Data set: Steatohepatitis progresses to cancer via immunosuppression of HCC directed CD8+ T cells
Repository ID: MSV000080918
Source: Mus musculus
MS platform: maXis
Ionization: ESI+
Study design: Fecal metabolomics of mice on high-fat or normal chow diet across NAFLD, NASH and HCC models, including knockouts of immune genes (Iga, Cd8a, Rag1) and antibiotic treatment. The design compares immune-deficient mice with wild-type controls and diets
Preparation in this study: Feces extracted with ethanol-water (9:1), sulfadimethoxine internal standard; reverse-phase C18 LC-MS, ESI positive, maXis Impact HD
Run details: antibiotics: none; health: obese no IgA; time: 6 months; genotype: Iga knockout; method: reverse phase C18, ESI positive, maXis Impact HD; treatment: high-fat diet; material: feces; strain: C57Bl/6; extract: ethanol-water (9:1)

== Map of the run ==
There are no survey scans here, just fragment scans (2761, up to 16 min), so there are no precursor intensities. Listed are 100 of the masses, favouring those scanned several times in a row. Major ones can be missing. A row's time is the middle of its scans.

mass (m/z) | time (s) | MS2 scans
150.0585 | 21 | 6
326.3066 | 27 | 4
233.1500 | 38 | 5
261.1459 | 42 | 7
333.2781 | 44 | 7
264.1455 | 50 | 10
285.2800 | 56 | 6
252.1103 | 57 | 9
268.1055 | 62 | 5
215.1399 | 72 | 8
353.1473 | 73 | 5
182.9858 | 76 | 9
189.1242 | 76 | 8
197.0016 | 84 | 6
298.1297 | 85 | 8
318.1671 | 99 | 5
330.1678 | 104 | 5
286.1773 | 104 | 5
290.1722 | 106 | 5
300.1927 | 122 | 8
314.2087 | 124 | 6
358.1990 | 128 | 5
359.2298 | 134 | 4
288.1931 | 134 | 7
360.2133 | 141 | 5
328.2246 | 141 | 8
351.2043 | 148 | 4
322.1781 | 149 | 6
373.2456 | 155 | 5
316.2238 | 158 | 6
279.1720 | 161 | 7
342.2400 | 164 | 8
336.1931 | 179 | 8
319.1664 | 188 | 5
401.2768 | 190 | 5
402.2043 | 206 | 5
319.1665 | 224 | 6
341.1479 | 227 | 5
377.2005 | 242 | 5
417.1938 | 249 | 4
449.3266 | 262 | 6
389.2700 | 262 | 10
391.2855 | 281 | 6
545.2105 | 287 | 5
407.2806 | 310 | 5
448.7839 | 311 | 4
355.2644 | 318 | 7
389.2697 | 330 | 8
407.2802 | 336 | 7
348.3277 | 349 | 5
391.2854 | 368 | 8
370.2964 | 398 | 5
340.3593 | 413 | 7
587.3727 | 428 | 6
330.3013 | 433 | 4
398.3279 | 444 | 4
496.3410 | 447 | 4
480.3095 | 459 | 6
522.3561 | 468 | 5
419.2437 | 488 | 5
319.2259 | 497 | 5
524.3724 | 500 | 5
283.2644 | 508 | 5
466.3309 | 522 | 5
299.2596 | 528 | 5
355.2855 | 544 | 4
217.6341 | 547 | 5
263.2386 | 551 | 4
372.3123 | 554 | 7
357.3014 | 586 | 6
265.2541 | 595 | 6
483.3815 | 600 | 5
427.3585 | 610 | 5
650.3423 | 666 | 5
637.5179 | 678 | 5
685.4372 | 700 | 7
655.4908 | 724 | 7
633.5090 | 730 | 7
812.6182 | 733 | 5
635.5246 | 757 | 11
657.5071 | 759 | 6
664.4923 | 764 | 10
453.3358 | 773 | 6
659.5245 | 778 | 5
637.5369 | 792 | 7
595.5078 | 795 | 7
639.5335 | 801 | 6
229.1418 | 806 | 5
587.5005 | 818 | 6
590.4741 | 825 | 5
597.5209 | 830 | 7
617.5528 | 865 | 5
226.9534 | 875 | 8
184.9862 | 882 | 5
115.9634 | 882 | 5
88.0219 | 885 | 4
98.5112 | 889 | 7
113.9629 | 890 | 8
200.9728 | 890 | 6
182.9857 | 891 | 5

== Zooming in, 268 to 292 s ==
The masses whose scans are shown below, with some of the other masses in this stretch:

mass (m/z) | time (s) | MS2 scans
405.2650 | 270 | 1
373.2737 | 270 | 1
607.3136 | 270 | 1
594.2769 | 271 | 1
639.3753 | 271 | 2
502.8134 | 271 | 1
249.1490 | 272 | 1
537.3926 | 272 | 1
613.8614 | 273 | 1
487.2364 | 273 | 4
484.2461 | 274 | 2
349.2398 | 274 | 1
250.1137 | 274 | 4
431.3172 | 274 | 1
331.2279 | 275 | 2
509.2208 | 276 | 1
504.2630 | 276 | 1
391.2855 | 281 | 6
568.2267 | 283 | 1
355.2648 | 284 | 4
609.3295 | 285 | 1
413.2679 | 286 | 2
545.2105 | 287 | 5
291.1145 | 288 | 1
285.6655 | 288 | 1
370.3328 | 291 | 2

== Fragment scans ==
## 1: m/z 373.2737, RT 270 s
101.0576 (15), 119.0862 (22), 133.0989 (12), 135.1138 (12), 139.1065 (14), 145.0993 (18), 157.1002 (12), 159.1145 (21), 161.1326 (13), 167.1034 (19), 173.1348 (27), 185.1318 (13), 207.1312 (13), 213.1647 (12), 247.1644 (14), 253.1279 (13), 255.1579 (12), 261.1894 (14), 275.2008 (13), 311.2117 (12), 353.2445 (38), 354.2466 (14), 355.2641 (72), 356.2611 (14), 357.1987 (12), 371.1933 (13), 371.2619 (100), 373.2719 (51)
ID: Ion formula C24H37O3+; adduct and structure open. Much of the strong signal is not assigned to this ion.

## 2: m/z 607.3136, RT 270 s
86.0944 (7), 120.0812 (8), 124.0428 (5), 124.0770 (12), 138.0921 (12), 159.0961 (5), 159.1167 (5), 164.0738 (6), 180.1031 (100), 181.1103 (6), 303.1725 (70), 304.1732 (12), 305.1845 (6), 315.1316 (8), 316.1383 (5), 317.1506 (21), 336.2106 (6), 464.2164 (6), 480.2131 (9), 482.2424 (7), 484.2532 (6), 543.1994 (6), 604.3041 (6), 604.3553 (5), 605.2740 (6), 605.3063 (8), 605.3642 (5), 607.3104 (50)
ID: Ion C33H43N4O7+, likely [M+H]+ of C33H42N4O7; structure open.
Assigned peaks:
m/z 482.2424 C30H32N3O3+
m/z 480.2131 C26H30N3O6+
m/z 464.2164 C26H30N3O5+
m/z 317.1506 C17H21N2O4+
m/z 316.1383 C14H22NO7+
m/z 305.1845 C17H25N2O3+
m/z 180.1031 C10H14NO2+
m/z 159.1167 C12H15+
m/z 138.0921 C8H12NO+
m/z 120.0812 C8H10N+

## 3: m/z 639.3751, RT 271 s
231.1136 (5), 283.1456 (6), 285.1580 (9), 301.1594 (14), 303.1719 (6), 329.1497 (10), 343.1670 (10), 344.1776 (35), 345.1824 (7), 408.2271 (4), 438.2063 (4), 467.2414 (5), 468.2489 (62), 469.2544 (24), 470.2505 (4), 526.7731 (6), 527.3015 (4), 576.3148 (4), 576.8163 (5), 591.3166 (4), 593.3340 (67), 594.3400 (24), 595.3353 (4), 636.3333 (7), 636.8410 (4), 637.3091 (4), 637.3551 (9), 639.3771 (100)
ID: Ion C35H51N4O7+, likely [M+H]+ of C35H50N4O7; structure open. Likely class: Tetrapyrroles and derivatives.
Assigned peaks:
m/z 639.3771 C35H51N4O7+ precursor
m/z 595.3353 C34H47N2O7+ (loss of CH4N2)
m/z 593.3340 C33H45N4O6+ (loss of C2H6O)
m/z 591.3166 C33H43N4O6+
m/z 468.2489 C26H34N3O5+
m/z 467.2414 C28H35O6+
m/z 408.2271 C24H30N3O3+
m/z 343.1670 C19H23N2O4+
m/z 329.1497 C18H21N2O4+
m/z 303.1719 C17H23N2O3+
m/z 301.1594 C22H21O+
m/z 283.1456 C17H19N2O2+
m/z 231.1136 C13H15N2O2+

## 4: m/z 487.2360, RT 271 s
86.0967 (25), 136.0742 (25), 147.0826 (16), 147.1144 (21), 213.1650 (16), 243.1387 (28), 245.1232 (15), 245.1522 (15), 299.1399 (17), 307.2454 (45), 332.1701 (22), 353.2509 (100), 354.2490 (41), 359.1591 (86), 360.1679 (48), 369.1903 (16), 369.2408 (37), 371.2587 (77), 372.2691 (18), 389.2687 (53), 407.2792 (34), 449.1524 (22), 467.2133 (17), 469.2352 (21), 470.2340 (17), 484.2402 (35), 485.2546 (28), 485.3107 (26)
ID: Losses from the precursor: SO3 to 407.2792. Fragments with one fitting formula: 86.0967 C5H12N+.

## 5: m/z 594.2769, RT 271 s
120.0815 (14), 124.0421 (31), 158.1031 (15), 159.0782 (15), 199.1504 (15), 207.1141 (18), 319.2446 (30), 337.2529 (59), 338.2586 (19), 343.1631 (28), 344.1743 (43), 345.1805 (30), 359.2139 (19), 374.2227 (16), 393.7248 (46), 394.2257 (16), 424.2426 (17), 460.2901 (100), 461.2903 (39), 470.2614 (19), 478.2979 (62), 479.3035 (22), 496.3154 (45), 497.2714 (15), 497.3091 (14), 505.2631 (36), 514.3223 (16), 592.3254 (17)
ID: Best ion formula, uncertain: C27H48NO9S2+.
Assigned peaks:
m/z 514.3223 C27H48NO6S+ (loss of SO3)
m/z 505.2631 C25H45O6S2+ (loss of C2H3NO3)
m/z 497.3091 C27H45O8+ (loss of H3NOS2)
m/z 497.2714 C26H41O9+
m/z 470.2614 C21H44NO6S2+
m/z 461.2903 C24H45O6S+
m/z 344.1743 C13H30NO7S+
m/z 337.2529 C24H33O+
m/z 319.2446 C21H35S+
m/z 199.1504 C12H23S+
m/z 124.0421 C3H10NO2S+
m/z 120.0815 C8H10N+

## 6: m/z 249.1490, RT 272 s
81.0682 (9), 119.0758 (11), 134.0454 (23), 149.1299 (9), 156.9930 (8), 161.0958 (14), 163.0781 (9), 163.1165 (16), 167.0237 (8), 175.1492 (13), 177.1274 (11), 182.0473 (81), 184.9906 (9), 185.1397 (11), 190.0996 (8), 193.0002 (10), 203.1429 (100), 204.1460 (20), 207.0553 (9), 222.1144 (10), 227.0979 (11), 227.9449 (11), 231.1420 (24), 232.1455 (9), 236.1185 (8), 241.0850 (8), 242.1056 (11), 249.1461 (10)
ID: Ion C15H21O3+, likely [M+H]+ of C15H20O3; structure open. Much of the strong signal is not assigned to this ion.

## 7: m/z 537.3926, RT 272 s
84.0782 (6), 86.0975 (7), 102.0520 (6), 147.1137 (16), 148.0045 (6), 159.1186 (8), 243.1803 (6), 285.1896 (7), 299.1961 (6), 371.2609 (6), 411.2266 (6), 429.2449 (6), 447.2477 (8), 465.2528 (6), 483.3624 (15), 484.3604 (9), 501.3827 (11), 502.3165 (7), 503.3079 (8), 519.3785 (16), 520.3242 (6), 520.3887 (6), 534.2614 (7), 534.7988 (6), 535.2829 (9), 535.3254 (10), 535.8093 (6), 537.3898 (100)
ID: Ion formula C30H53N2O6+; adduct and structure open. This scan alone may not settle the call.

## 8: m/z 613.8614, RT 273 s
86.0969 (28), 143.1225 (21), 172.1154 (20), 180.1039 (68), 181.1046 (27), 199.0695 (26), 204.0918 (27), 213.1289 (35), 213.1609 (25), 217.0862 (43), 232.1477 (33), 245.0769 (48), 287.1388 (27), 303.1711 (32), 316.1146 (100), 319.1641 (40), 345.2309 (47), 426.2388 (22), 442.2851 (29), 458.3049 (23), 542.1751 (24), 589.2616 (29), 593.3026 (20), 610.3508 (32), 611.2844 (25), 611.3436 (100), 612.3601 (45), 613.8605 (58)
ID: Fragments with one fitting formula: 86.0969 C5H12N+.

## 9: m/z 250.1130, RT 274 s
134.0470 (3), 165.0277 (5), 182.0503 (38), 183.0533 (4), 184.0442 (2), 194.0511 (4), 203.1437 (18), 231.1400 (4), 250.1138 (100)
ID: [M+H]+ of C11H15N5S; best candidate, uncertain: N-(3-methylbut-2-enyl)-2-methylsulfanyl-7H-purin-6-amine, CSc1nc(NCC=C(C)C)c2[nH]cnc2n1.
Ranked candidates for C11H15N5S [M+H]+:
N-(3-methylbut-2-enyl)-2-methylsulfanyl-7H-purin-6-amine, CSc1nc(NCC=C(C)C)c2[nH]cnc2n1 0.58
none of these 0.42
Assigned peaks:
m/z 250.1138 C11H16N5S+ precursor
m/z 182.0503 C6H8N5S+ (loss of C5H8)
m/z 134.0470 C5H4N5+

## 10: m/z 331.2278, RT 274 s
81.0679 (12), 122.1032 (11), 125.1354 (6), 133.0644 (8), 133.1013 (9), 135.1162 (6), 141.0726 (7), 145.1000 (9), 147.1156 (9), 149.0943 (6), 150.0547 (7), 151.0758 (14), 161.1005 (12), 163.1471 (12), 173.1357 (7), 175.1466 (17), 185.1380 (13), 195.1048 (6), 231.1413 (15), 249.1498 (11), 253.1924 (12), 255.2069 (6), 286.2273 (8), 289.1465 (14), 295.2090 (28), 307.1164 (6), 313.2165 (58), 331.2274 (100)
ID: Ion formula C21H31O3+; adduct and structure open.

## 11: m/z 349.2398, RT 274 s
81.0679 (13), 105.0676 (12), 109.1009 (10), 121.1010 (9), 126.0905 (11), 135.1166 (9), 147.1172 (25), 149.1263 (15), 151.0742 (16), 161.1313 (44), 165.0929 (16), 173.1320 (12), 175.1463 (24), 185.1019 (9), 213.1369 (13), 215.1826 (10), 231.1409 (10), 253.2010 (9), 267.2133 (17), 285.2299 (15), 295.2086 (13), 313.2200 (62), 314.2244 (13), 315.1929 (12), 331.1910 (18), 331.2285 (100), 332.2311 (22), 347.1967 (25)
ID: Ion formula C21H33O4+; adduct and structure open. This scan alone may not settle the call.

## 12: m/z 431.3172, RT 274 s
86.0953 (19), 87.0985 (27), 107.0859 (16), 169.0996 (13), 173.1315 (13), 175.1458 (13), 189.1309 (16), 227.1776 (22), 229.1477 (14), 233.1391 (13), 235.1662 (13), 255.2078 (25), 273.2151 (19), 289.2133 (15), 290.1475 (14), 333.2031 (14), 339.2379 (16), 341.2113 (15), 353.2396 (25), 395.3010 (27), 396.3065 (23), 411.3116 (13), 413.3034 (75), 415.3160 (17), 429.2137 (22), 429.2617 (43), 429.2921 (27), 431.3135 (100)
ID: Losses from the precursor: HF to 411.3116. Fragments with one fitting formula: 107.0859 C8H11+.

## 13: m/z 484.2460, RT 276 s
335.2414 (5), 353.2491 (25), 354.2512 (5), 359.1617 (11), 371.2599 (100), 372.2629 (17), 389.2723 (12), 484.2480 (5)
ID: Best ion formula, uncertain: C26H34N3O6+. This scan alone may not settle the call.

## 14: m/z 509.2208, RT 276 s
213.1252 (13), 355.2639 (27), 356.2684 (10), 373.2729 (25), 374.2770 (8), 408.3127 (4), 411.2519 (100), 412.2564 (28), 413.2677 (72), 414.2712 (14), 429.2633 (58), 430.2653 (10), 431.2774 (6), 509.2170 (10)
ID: Best ion formula, uncertain: C24H38NaO8S+. Likely class: Steroids and steroid derivatives.
Ranked candidates for C24H38O8S [M+Na]+:
CC(CCC(=O)O)C1CCC2C3C(OS(=O)(=O)O)CC4CC(=O)CCC4(C)C3CC(O)C12C 0.35
none of these 0.65
Assigned peaks:
m/z 509.2170 C24H38NaO8S+ precursor
m/z 429.2633 C24H38NaO5+ (loss of SO3)
m/z 413.2677 C24H38NaO4+ (loss of O4S)
m/z 411.2519 C24H36NaO4+ (loss of H2O4S)
m/z 373.2729 C22H38NaO3+
m/z 213.1252 C13H18NaO+

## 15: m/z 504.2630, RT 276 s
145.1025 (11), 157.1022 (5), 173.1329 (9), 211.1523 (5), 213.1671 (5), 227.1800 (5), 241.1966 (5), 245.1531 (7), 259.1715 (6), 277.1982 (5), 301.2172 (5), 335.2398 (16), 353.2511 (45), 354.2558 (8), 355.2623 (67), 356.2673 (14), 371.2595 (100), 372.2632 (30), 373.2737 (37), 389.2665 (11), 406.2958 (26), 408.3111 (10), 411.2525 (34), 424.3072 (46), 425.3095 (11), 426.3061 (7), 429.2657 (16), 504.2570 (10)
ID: Best ion formula, uncertain: C24H42NO8S+. This scan alone may not settle the call.
Assigned peaks:
m/z 504.2570 C24H42NO8S+ precursor
m/z 429.2657 C23H41O5S+ (loss of CHNO3)
m/z 424.3072 C24H42NO5+ (loss of SO3)
m/z 408.3111 C24H42NO4+ (loss of O4S)
m/z 406.2958 C24H40NO4+ (loss of H2O4S)
m/z 371.2595 C21H39O3S+
m/z 335.2398 C21H35OS+
m/z 301.2172 C20H29O2+
m/z 277.1982 C18H29S+
m/z 259.1715 C14H27O2S+
m/z 245.1531 C16H21O2+
m/z 241.1966 C18H25+
m/z 227.1800 C17H23+
m/z 213.1671 C13H25S+
m/z 211.1523 C13H23S+
m/z 173.1329 C13H17+
m/z 157.1022 C12H13+

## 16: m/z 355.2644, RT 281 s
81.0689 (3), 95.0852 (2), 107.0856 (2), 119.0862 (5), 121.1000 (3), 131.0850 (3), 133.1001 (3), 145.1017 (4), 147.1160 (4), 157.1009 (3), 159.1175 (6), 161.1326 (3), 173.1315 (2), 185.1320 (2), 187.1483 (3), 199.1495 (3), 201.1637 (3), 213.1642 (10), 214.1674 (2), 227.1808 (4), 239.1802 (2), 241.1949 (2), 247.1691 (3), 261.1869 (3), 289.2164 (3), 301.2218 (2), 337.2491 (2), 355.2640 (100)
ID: Ion formula C24H35O2+; adduct and structure open. May be an in-source fragment.
Assigned peaks:
m/z 355.2640 C24H35O2+ precursor
m/z 289.2164 C19H29O2+ (loss of C5H6)
m/z 247.1691 C16H23O2+
m/z 241.1949 C18H25+
m/z 239.1802 C18H23+
m/z 227.1808 C17H23+
m/z 213.1642 C16H21+
m/z 201.1637 C15H21+
m/z 199.1495 C15H19+
m/z 187.1483 C14H19+
m/z 185.1320 C14H17+
m/z 173.1315 C13H17+
m/z 161.1326 C12H17+
m/z 159.1175 C12H15+
m/z 157.1009 C12H13+
m/z 147.1160 C11H15+
m/z 145.1017 C11H13+
m/z 131.0850 C10H11+
m/z 119.0862 C9H11+
m/z 107.0856 C8H11+
m/z 95.0852 C7H11+
m/z 81.0689 C6H9+

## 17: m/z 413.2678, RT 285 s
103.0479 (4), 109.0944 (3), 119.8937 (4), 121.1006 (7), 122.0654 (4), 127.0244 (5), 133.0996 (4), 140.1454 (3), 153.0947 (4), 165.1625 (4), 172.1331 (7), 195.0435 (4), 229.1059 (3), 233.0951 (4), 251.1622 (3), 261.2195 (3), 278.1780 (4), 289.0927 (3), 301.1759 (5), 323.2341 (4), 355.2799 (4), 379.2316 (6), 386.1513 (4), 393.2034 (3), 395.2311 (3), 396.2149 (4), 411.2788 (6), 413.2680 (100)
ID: Best ion formula, uncertain: C24H38NaO4+.

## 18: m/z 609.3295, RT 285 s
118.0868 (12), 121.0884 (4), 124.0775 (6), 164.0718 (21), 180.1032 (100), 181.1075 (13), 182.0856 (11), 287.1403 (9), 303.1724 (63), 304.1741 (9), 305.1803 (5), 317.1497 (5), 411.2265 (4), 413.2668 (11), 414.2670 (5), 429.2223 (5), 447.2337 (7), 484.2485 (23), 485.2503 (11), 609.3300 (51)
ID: Best ion formula, uncertain: C33H45N4O7+. This scan alone may not settle the call.

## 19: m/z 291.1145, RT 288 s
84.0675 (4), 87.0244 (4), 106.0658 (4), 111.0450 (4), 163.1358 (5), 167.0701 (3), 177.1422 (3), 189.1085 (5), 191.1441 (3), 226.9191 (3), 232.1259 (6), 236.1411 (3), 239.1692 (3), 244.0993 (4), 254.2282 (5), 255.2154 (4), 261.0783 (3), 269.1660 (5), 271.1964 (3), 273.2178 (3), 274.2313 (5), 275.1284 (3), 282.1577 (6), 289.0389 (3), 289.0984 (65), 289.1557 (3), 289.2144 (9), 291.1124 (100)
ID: Best ion formula, uncertain: C18H15N2O2+. This scan alone may not settle the call.

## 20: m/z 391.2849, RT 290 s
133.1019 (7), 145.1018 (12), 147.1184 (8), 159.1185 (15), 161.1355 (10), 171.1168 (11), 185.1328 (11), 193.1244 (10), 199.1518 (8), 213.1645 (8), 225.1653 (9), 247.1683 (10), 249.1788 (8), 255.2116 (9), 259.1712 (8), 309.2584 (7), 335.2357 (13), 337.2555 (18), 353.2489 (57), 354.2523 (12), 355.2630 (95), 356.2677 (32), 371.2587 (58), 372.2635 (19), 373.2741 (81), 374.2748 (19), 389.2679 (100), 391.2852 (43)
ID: Ion formula C24H39O4+; adduct and structure open.

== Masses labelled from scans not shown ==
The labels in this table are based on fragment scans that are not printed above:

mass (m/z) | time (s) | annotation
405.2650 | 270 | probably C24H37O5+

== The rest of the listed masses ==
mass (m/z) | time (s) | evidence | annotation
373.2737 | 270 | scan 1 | probably C24H37O3+ (the spectrum may be mixed)
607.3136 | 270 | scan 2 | probably C33H42N4O7 [M+H]+
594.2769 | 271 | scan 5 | tentatively C27H48NO9S2+
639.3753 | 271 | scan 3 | probably C35H50N4O7 [M+H]+
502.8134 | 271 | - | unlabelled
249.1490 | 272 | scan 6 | probably C15H20O3 [M+H]+ (the spectrum may be mixed)
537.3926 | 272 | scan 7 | probably C30H53N2O6+
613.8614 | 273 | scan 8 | unlabelled
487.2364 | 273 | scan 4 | unlabelled
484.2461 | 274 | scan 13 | tentatively C26H34N3O6+
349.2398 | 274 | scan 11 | probably C21H33O4+
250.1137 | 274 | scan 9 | tentatively N-(3-methylbut-2-enyl)-2-methylsulfanyl-7H-purin-6-amine, C11H15N5S [M+H]+
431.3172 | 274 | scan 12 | unlabelled
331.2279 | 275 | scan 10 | probably C21H31O3+
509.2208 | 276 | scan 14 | tentatively C24H38NaO8S+
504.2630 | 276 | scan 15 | tentatively C24H42NO8S+
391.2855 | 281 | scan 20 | probably C24H39O4+
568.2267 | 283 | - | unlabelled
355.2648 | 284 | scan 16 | C24H35O2+
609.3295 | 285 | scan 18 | tentatively C33H45N4O7+
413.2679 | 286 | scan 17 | tentatively C24H38NaO4+
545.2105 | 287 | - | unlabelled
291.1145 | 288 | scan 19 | tentatively C18H15N2O2+
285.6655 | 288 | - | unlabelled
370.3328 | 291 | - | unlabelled